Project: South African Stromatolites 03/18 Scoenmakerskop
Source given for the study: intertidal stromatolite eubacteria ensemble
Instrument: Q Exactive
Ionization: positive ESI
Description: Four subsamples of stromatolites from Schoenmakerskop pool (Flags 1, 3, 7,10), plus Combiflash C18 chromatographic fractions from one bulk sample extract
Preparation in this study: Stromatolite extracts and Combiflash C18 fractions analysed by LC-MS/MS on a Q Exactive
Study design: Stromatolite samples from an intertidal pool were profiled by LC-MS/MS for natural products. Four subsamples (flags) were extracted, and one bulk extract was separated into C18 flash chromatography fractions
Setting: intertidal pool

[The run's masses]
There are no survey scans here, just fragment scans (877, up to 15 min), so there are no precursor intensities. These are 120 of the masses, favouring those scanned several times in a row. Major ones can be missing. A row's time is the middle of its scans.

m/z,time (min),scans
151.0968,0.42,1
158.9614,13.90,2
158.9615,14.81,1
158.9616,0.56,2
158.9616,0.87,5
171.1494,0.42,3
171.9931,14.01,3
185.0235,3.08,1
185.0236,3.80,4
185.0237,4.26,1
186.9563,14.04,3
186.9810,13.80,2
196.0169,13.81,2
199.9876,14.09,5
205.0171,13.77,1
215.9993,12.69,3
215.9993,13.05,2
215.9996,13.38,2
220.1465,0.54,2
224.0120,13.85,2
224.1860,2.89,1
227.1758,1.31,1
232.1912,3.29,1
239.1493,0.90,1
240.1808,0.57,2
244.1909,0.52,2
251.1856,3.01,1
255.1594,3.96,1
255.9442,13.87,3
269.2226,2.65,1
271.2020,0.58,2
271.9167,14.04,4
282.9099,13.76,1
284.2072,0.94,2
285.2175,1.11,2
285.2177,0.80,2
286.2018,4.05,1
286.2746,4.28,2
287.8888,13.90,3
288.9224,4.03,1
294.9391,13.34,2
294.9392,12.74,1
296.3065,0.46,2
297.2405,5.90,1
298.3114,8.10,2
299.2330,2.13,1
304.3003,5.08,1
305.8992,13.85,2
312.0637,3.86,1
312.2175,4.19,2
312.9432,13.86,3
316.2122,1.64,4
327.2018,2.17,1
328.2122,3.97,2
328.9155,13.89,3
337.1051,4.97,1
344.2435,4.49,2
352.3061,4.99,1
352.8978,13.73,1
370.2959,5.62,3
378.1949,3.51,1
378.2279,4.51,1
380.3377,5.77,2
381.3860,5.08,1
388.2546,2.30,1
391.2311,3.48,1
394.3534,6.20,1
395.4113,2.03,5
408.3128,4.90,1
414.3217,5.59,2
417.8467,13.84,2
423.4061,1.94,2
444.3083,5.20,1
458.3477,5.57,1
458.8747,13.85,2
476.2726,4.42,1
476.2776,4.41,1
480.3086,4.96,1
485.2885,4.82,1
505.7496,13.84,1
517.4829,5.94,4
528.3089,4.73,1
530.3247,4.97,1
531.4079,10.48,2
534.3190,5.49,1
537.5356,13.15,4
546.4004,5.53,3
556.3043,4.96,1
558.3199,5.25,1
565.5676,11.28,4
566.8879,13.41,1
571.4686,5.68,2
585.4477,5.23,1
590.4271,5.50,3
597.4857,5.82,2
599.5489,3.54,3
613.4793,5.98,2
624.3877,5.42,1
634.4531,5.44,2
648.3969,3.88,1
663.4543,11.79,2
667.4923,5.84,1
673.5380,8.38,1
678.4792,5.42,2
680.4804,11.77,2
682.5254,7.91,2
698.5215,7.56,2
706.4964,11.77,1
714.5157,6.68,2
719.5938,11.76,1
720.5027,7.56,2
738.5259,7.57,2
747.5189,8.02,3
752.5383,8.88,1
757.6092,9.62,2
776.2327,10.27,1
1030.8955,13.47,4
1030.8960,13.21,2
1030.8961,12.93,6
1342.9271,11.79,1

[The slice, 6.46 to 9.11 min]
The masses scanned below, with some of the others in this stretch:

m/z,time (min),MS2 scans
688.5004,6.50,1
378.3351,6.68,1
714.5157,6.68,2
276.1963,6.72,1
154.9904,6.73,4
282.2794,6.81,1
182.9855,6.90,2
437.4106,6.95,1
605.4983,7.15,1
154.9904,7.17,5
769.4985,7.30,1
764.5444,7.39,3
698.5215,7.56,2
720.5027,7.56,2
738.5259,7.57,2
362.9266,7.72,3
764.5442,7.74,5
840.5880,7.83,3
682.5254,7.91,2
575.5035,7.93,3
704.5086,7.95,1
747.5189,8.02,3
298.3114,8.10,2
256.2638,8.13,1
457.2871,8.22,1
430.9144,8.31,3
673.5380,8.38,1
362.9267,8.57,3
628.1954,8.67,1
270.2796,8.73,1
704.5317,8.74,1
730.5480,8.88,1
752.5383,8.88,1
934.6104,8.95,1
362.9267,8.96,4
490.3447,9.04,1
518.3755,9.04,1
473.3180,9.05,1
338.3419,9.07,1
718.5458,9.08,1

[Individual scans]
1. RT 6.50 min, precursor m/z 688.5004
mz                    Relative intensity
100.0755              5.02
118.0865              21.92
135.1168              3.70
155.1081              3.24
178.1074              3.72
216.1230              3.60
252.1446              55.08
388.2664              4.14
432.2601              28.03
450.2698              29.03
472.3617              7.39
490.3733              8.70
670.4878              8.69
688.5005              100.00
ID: Best formula C37H69NO10 as [M+H]+; not identified further.
Peak assignments:
m/z 100.0755 C5H10NO+
m/z 118.0865 C5H12NO2+
m/z 135.1168 C10H15+
m/z 178.1074 C7H16NO4+
m/z 216.1230 C10H18NO4+
m/z 252.1446 C10H22NO6+
m/z 432.2601 C21H38NO8+
m/z 450.2698 C21H40NO9+
m/z 490.3733 C26H52NO7+ (loss of C11H18O3)
m/z 670.4878 C37H68NO9+ (loss of H2O)
m/z 688.5005 C37H70NO10+ precursor

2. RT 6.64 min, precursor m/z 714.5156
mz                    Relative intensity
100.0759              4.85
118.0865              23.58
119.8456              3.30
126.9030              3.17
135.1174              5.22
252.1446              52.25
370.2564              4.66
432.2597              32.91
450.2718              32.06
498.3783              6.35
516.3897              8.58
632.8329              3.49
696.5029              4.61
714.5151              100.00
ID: By mass alone: 135.1174 C10H15+, 118.0865 C5H12NO2+, 100.0759 C5H10NO+.

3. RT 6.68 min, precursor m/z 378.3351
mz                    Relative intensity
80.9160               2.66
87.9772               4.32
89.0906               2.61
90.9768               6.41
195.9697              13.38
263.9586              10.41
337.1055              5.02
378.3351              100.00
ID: Composition C22H45NNaO2+; not identified further. Another ion of the same compound would help confirm this.

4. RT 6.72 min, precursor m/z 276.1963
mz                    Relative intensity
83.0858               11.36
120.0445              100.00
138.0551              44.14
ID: [M+H]+ of C17H25NO2; best candidate, uncertain: Menthyl anthranilate, CC1CCC(C(C)C)C(OC(=O)c2ccccc2N)C1. Likely class: Prenol lipids.
Structure candidates for C17H25NO2 [M+H]+, most likely first:
Menthyl anthranilate, CC1CCC(C(C)C)C(OC(=O)c2ccccc2N)C1: 69%
Citronellyl anthranilate, CC(C)=CCCC(C)CCOC(=O)c1ccccc1N: 15%
none of these: 16%
Peak assignments:
m/z 83.0858 C6H11+ (loss of C11H15NO2)
m/z 120.0445 C7H6NO+ (loss of C10H20O)
m/z 138.0551 C7H8NO2+ (loss of C10H18)

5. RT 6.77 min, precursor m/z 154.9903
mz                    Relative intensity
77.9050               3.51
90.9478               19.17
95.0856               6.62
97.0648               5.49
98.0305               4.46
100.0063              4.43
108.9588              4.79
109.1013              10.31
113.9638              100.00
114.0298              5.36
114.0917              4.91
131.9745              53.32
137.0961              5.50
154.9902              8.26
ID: Likely iron adduct ion: FeC4H7N2O+.

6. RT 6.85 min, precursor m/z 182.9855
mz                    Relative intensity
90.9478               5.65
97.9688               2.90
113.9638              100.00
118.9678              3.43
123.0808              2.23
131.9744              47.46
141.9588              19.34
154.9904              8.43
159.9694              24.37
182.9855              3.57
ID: Reads as inorganic or metal-containing ion.

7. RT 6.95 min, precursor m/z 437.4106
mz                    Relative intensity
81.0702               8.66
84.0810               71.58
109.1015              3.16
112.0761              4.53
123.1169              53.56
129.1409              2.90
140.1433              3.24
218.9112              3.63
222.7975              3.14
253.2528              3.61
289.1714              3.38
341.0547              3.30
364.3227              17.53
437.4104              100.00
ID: C27H53N2O2+; most likely C27H52N2O2 as [M+H]+. No structure assigned.
Structure candidates for C27H52N2O2 [M+H]+, most likely first:
CCCCCCCCCCCCCCCCC(=O)C(=O)NC1CC(C)(C)NC(C)(C)C1 (in silico): 13%
CCCCCCC(O)CC=CCCCCCCCC(=O)NC1CC(C)(C)NC(C)(C)C1 (in silico): 7%
none of these: 80%
Peak assignments:
m/z 81.0702 C6H9+
m/z 84.0810 C5H10N+
m/z 109.1015 C8H13+
m/z 112.0761 C6H10NO+
m/z 123.1169 C9H15+
m/z 140.1433 C9H18N+
m/z 253.2528 C17H33O+ (loss of C10H20N2O)
m/z 437.4104 C27H53N2O2+ precursor

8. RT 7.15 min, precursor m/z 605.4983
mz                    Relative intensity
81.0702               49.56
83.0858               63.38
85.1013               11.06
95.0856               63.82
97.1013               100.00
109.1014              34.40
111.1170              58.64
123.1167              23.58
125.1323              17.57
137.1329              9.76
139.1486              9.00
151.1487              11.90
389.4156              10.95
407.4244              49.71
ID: [M+H]+ of C34H68O8; a weak lead is CC(O)CCCCCCCCCCCCCCCCCCCCCCCC(O)CCOC1OC(CO)C(O)C(O)C1O or something close to it.
Peak assignments:
m/z 81.0702 C6H9+
m/z 83.0858 C6H11+
m/z 85.1013 C6H13+
m/z 95.0856 C7H11+
m/z 97.1013 C7H13+
m/z 109.1014 C8H13+
m/z 111.1170 C8H15+
m/z 123.1167 C9H15+
m/z 125.1323 C9H17+
m/z 137.1329 C10H17+
m/z 139.1486 C10H19+
m/z 151.1487 C11H19+
m/z 407.4244 C28H55O+ (loss of C6H14O7)

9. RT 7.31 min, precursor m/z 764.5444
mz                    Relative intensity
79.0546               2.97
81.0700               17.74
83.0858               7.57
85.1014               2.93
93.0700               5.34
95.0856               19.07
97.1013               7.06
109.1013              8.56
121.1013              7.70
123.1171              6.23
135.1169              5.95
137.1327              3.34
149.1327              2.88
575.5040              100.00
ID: Lipid: PG 34:2 (C40H75O10P, [M+NH4]+). Sum composition; the individual chains are not resolved.
Peak assignments:
m/z 81.0700 C6H9+
m/z 83.0858 C6H11+
m/z 93.0700 C7H9+
m/z 95.0856 C7H11+
m/z 97.1013 C7H13+
m/z 109.1013 C8H13+
m/z 121.1013 C9H13+
m/z 123.1171 C9H15+
m/z 135.1169 C10H15+
m/z 575.5040 C37H67O4+

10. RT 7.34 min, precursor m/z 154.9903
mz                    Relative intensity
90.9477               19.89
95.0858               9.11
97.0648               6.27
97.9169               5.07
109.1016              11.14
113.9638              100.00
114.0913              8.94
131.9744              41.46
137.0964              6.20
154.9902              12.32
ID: Likely iron adduct ion: FeC4H7N2O+.

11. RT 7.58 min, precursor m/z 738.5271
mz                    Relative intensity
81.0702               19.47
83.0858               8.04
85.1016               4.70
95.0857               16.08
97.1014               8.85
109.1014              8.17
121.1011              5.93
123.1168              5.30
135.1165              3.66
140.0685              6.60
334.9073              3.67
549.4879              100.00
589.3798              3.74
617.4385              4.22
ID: [M+NH4]+ of PG 32:1, C38H73O10P (rule-based lipid annotation). Only the total of carbons and double bonds is known.
Peak assignments:
m/z 81.0702 C6H9+
m/z 83.0858 C6H11+
m/z 85.1016 C6H13+
m/z 95.0857 C7H11+
m/z 97.1014 C7H13+
m/z 109.1014 C8H13+
m/z 121.1011 C9H13+
m/z 123.1168 C9H15+
m/z 549.4879 C35H65O4+
m/z 617.4385 C30H66O10P+ (loss of C8H11N)

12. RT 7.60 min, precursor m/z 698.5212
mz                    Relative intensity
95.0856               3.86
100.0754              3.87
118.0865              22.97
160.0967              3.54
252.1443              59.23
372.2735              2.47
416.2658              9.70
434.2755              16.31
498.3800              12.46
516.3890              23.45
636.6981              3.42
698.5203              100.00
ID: Ranked ion formulas (unconfirmed): C39H72NO9+, score 0.88. The first would be C39H71NO9 as [M+H]+. If C39H72NO9+: fragment formulas: 516.3890 C28H54NO7+, 498.3800 C28H52NO6+, 434.2755 C21H40NO8+, 416.2658 C21H38NO7+, 252.1443 C10H22NO6+, 160.0967 C7H14NO3+, 118.0865 C5H12NO2+, 100.0754 C5H10NO+, 95.0856 C7H11+.

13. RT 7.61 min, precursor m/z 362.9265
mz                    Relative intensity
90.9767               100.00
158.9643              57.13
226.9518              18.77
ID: Reads as salt cluster ion.

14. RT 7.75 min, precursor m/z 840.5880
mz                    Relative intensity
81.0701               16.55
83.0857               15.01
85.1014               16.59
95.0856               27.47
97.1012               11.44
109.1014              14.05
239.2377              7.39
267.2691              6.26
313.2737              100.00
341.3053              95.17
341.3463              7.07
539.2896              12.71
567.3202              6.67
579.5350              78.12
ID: [M+NH4]+ of SQDG 16:0_18:0, C43H82O12S (rule-based lipid annotation). Branching and the place of the chain on the backbone are not determined.
Peak assignments:
m/z 81.0701 C6H9+
m/z 83.0857 C6H11+
m/z 85.1014 C6H13+
m/z 95.0856 C7H11+
m/z 97.1012 C7H13+
m/z 109.1014 C8H13+
m/z 239.2377 C16H31O+
m/z 267.2691 C18H35O+
m/z 313.2737 C19H37O3+
m/z 341.3053 C21H41O3+
m/z 539.2896 C25H47O10S+
m/z 567.3202 C27H51O10S+
m/z 579.5350 C37H71O4+

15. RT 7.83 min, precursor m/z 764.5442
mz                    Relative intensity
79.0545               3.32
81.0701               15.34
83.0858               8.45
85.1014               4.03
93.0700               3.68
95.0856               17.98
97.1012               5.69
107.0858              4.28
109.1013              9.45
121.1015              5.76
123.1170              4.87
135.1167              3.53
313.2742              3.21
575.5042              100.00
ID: Fragments are those of a phosphatidylglycerol (or its isomer BMP). Mass fits PG 34:2, C40H75O10P, as [M+NH4]+.
Peak assignments:
m/z 81.0701 C6H9+
m/z 83.0858 C6H11+
m/z 85.1014 C6H13+
m/z 95.0856 C7H11+
m/z 97.1012 C7H13+
m/z 107.0858 C8H11+
m/z 109.1013 C8H13+
m/z 121.1015 C9H13+
m/z 123.1170 C9H15+
m/z 575.5042 C37H67O4+

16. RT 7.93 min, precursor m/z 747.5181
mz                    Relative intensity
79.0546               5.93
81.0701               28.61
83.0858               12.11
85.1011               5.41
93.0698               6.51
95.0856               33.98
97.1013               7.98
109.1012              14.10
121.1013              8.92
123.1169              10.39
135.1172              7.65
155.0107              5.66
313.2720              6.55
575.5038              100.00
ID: C40H76O10P+; most likely C40H75O10P as [M+H]+. No structure assigned. Likely class: Glycerophospholipids.
Peak assignments:
m/z 79.0546 C6H7+
m/z 81.0701 C6H9+
m/z 83.0858 C6H11+
m/z 85.1011 C6H13+
m/z 93.0698 C7H9+
m/z 95.0856 C7H11+
m/z 97.1013 C7H13+
m/z 109.1012 C8H13+
m/z 121.1013 C9H13+
m/z 123.1169 C9H15+
m/z 135.1172 C10H15+
m/z 155.0107 C3H8O5P+
m/z 575.5038 C37H67O4+ (loss of C3H9O6P)

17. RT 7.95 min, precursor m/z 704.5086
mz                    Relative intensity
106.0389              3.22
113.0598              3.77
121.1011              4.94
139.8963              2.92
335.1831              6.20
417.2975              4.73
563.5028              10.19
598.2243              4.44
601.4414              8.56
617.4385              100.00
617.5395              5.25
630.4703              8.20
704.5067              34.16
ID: Ranked ion formulas (unconfirmed): C39H71NNaO8+, score 0.15.

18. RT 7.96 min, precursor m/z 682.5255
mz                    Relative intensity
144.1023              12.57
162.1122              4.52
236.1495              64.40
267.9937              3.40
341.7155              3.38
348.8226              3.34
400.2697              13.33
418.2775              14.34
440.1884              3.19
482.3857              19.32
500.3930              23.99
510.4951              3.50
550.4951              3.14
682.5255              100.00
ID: Tentative composition C39H72NO8+.
Peak assignments:
m/z 144.1023 C7H14NO2+
m/z 162.1122 C7H16NO3+
m/z 236.1495 C10H22NO5+
m/z 400.2697 C21H38NO6+
m/z 482.3857 C28H52NO5+
m/z 682.5255 C39H72NO8+ precursor

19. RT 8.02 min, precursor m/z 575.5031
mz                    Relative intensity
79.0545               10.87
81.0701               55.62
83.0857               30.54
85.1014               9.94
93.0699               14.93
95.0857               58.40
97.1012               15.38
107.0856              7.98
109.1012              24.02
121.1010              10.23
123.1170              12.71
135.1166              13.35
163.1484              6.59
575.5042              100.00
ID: Tentative composition C37H67O4+. The call may need more than this one scan.
Peak assignments:
m/z 79.0545 C6H7+
m/z 81.0701 C6H9+
m/z 83.0857 C6H11+
m/z 85.1014 C6H13+
m/z 93.0699 C7H9+
m/z 95.0857 C7H11+
m/z 97.1012 C7H13+
m/z 107.0856 C8H11+
m/z 109.1012 C8H13+
m/z 121.1010 C9H13+
m/z 123.1170 C9H15+
m/z 135.1166 C10H15+
m/z 163.1484 C12H19+
m/z 575.5042 C37H67O4+ precursor

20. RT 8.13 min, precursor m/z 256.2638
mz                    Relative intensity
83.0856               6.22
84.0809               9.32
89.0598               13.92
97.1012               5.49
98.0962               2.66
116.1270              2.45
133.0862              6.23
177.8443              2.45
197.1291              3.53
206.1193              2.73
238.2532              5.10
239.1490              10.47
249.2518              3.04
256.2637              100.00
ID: Tentative composition C16H34NO+.

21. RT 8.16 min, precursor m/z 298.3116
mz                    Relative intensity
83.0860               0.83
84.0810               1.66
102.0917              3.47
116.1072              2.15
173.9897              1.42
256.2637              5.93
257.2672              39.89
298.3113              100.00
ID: C19H40NO+; most likely C19H39NO as [M+H]+. No structure assigned.

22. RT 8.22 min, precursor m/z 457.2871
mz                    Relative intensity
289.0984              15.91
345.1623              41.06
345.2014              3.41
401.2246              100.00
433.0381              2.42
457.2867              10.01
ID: C28H42O3P+; most likely C28H41O3P as [M+H]+. No structure assigned.
Structure candidates for C28H41O3P [M+H]+, most likely first:
CC(C)(C)c1cc(C(C)(C)C)c2op(O)oc3c(C(C)(C)C)cc(C(C)(C)C)cc3c2c1: 27%
none of these: 73%
Peak assignments:
m/z 289.0984 C16H18O3P+ (loss of C12H24)
m/z 345.1623 C20H26O3P+ (loss of C8H16)
m/z 401.2246 C24H34O3P+ (loss of C4H8)
m/z 457.2867 C28H42O3P+ precursor

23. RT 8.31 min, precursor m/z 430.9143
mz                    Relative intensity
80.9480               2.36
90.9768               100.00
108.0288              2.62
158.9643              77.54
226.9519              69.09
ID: Reads as salt cluster ion.

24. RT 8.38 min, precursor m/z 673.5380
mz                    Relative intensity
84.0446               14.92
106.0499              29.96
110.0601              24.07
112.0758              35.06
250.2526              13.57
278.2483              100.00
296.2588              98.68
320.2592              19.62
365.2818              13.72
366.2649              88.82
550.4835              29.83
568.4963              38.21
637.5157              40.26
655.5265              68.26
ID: C37H73N2O8+; most likely C37H72N2O8 as [M+H]+. No structure assigned.
Peak assignments:
m/z 84.0446 C4H6NO+
m/z 106.0499 C3H8NO3+
m/z 110.0601 C6H8NO+
m/z 112.0758 C6H10NO+
m/z 250.2526 C17H32N+
m/z 278.2483 C18H32NO+
m/z 296.2588 C18H34NO2+
m/z 320.2592 C20H34NO2+
m/z 366.2649 C21H36NO4+
m/z 550.4835 C34H64NO4+ (loss of C3H9NO4)
m/z 637.5157 C37H69N2O6+ (loss of 2 H2O)
m/z 655.5265 C37H71N2O7+ (loss of H2O)

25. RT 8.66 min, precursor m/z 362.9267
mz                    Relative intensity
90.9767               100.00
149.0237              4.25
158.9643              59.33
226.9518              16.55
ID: Reads as salt cluster ion.

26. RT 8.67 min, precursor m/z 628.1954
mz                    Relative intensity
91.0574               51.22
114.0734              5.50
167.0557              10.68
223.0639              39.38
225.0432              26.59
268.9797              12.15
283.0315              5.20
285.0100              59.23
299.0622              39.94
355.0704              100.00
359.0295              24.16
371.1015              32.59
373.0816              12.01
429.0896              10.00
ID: Reads as siloxane background ion.

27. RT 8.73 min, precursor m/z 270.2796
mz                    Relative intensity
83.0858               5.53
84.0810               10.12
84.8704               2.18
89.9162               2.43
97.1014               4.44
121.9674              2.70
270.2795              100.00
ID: C17H36NO+; most likely C17H35NO as [M+H]+. No structure assigned.
Peak assignments:
m/z 83.0858 C6H11+ (loss of C11H25NO)
m/z 84.0810 C5H10N+ (loss of C12H26O)
m/z 97.1014 C7H13+ (loss of C10H23NO)
m/z 270.2795 C17H36NO+ precursor

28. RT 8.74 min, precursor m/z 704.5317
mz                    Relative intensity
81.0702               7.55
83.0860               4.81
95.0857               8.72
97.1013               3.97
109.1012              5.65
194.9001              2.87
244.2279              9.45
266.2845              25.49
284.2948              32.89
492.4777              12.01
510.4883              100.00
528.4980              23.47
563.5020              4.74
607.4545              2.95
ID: [M+H]+ of C38H73NO10; a weak lead is Alpha-Galactouronosylceramide II, CCCCCCCCCCCCCCCC(O)C(COC1OC(C(=O)O)C(O)C(O)C1O)NC(=O)C(O)CCCCCCCCCCCC or something close to it.
Peak assignments:
m/z 81.0702 C6H9+
m/z 83.0860 C6H11+
m/z 95.0857 C7H11+
m/z 109.1012 C8H13+
m/z 244.2279 C14H30NO2+
m/z 266.2845 C18H36N+
m/z 284.2948 C18H38NO+
m/z 492.4777 C32H62NO2+
m/z 510.4883 C32H64NO3+ (loss of C6H10O7)
m/z 528.4980 C32H66NO4+ (loss of C6H8O6)

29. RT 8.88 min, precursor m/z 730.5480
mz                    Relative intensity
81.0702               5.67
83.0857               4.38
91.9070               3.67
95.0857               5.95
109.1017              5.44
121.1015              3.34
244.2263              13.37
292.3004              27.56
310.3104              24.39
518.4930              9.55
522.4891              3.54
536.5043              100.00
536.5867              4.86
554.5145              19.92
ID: C40H76NO10+; most likely C40H75NO10 as [M+H]+. No structure assigned. Likely class: Sphingolipids.
Structure candidates for C40H75NO10 [M+H]+, most likely first:
CCCCCCC=CCCCCCCCCCC(O)C(COC1OC(C(=O)O)C(O)C(O)C1O)NC(=O)C(O)CCCCCCCCCCCC: 45%
none of these: 55%
Peak assignments:
m/z 81.0702 C6H9+
m/z 83.0857 C6H11+
m/z 95.0857 C7H11+
m/z 109.1017 C8H13+
m/z 292.3004 C20H38N+
m/z 310.3104 C20H40NO+
m/z 518.4930 C34H64NO2+
m/z 536.5043 C34H66NO3+ (loss of C6H10O7)
m/z 554.5145 C34H68NO4+ (loss of C6H8O6)

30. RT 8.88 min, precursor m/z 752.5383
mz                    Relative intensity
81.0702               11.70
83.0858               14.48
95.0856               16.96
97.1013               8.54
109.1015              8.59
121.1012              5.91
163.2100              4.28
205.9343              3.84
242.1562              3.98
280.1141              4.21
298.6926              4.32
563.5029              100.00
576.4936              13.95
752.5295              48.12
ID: By mass alone: 121.1012 C9H13+, 109.1015 C8H13+, 97.1013 C7H13+, 95.0856 C7H11+, 83.0858 C6H11+, 81.0702 C6H9+.

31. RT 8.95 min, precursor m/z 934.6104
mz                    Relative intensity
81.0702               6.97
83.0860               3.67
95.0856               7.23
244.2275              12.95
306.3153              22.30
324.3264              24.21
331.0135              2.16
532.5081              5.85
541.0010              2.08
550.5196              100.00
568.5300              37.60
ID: By mass alone: 95.0856 C7H11+, 81.0702 C6H9+.

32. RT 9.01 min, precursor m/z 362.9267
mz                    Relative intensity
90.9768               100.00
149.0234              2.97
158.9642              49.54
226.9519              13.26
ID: Reads as salt cluster ion.

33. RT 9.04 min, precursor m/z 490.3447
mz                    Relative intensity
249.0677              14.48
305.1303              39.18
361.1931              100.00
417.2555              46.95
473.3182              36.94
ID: Tentative composition C29H49NO3P+. Likely class: Benzene and substituted derivatives.
Peak assignments:
m/z 249.0677 C13H14O3P+
m/z 305.1303 C17H22O3P+ (loss of C12H27N)
m/z 361.1931 C21H30O3P+ (loss of C8H19N)
m/z 417.2555 C25H38O3P+ (loss of C4H11N)
m/z 473.3182 C29H46O3P+ (loss of NH3)

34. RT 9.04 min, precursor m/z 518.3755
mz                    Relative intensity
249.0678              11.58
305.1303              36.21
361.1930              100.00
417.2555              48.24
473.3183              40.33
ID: Neutral losses: C2H7N to 473.3183. Ranked ion formulas (unconfirmed): C31H53NO3P+, score 0.08.

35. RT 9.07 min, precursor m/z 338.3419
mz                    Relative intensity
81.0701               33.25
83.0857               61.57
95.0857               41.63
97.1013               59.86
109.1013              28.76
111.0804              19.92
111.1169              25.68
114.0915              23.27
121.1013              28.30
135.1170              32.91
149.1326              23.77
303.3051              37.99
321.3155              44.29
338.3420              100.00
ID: C22H44NO+; most likely C22H43NO as [M+H]+. No structure assigned.
Peak assignments:
m/z 81.0701 C6H9+
m/z 83.0857 C6H11+
m/z 95.0857 C7H11+
m/z 97.1013 C7H13+
m/z 109.1013 C8H13+
m/z 111.0804 C7H11O+
m/z 111.1169 C8H15+
m/z 114.0915 C6H12NO+
m/z 121.1013 C9H13+
m/z 135.1170 C10H15+
m/z 149.1326 C11H17+
m/z 303.3051 C22H39+ (loss of H2O + NH3)
m/z 321.3155 C22H41O+ (loss of NH3)
m/z 338.3420 C22H44NO+ precursor

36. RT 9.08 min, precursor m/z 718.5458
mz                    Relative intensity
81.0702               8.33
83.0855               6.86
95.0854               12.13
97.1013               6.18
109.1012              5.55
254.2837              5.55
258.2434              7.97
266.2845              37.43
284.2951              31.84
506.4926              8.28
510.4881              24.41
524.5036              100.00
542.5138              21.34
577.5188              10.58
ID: [M+H]+ of C39H75NO10; a weak lead is CCCCCCCCCCCCCCCC(O)C(COC1OC(C(=O)O)C(O)C(O)C1O)NC(=O)C(O)CCCCCCCCCCCCC or something close to it.
Peak assignments:
m/z 81.0702 C6H9+
m/z 83.0855 C6H11+
m/z 95.0854 C7H11+
m/z 97.1013 C7H13+
m/z 109.1012 C8H13+
m/z 254.2837 C17H36N+
m/z 258.2434 C15H32NO2+
m/z 266.2845 C18H36N+
m/z 284.2951 C18H38NO+
m/z 506.4926 C33H64NO2+
m/z 510.4881 C32H64NO3+
m/z 524.5036 C33H66NO3+ (loss of C6H10O7)
m/z 542.5138 C33H68NO4+ (loss of C6H8O6)
m/z 577.5188 C37H69O4+ (loss of C2H7NO6)

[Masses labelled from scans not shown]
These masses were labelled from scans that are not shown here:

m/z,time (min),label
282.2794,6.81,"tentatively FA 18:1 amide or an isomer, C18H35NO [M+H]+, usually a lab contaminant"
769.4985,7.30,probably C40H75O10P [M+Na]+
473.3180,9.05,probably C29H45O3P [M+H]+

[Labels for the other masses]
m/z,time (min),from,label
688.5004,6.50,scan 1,probably C37H69NO10 [M+H]+
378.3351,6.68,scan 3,probably C22H45NNaO2+
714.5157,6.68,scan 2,unknown
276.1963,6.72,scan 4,"tentatively Menthyl anthranilate, C17H25NO2 [M+H]+"
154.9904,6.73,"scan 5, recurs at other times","probably an iron adduct ion (perhaps background, or a peak's tail)"
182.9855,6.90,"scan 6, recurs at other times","probably an inorganic or metal-containing ion (perhaps background, or a peak's tail)"
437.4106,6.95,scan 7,probably C27H52N2O2 [M+H]+
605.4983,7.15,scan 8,"tentatively CC(O)CCCCCCCCCCCCCCCCCCCCCCCC(O)CCOC1OC(CO)C(O)C(O)C1O or an isomer, C34H68O8 [M+H]+"
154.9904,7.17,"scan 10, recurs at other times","probably an iron adduct ion (perhaps background, or a peak's tail)"
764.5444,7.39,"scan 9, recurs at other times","PG 34:2 or its isomer BMP, C40H75O10P [M+NH4]+ (perhaps background, or a peak's tail)"
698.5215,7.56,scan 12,unknown
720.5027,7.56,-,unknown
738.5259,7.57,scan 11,"PG 32:1 or its isomer BMP, C38H73O10P [M+NH4]+"
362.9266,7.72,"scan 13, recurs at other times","probably a salt cluster ion (perhaps background, or a peak's tail)"
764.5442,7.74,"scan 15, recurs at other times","PG 34:2 or its isomer BMP, C40H75O10P [M+NH4]+ (perhaps background, or a peak's tail)"
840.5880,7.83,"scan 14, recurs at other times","SQDG 16:0_18:0, C43H82O12S [M+NH4]+ (perhaps background, or a peak's tail)"
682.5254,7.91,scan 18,tentatively C39H72NO8+
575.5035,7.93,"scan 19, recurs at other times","tentatively C37H67O4+ (perhaps background, or a peak's tail)"
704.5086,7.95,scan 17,unknown
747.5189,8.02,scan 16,probably C40H75O10P [M+H]+
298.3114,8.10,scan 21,probably C19H39NO [M+H]+
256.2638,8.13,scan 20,tentatively C16H34NO+
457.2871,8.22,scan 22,probably C28H41O3P [M+H]+
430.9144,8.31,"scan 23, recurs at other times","probably a salt cluster ion (perhaps background, or a peak's tail)"
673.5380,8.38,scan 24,probably C37H72N2O8 [M+H]+
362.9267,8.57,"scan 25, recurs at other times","probably a salt cluster ion (perhaps background, or a peak's tail)"
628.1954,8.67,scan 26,probably a siloxane background ion
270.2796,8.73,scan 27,probably C17H35NO [M+H]+
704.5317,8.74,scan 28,"tentatively Alpha-Galactouronosylceramide II or an isomer, C38H73NO10 [M+H]+"
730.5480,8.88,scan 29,probably C40H75NO10 [M+H]+
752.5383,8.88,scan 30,unknown
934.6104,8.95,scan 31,unknown
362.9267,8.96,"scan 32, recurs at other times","probably a salt cluster ion (perhaps background, or a peak's tail)"
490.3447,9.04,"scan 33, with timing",probably [M+NH4]+ of the molecule that gives 473.3180 (C29H45O3P)
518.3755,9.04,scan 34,unknown
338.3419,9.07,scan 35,probably C22H43NO [M+H]+
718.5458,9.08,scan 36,"tentatively CCCCCCCCCCCCCCCC(O)C(COC1OC(C(=O)O)C(O)C(O)C1O)NC(=O)C(O)CCCCCCCCCCCCC or an isomer, C39H75NO10 [M+H]+"

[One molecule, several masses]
- At 9.05 min, 2 masses probably come from one molecule, C29H45O3P: 473.3180 [M+H]+ and 490.3447 [M+NH4]+.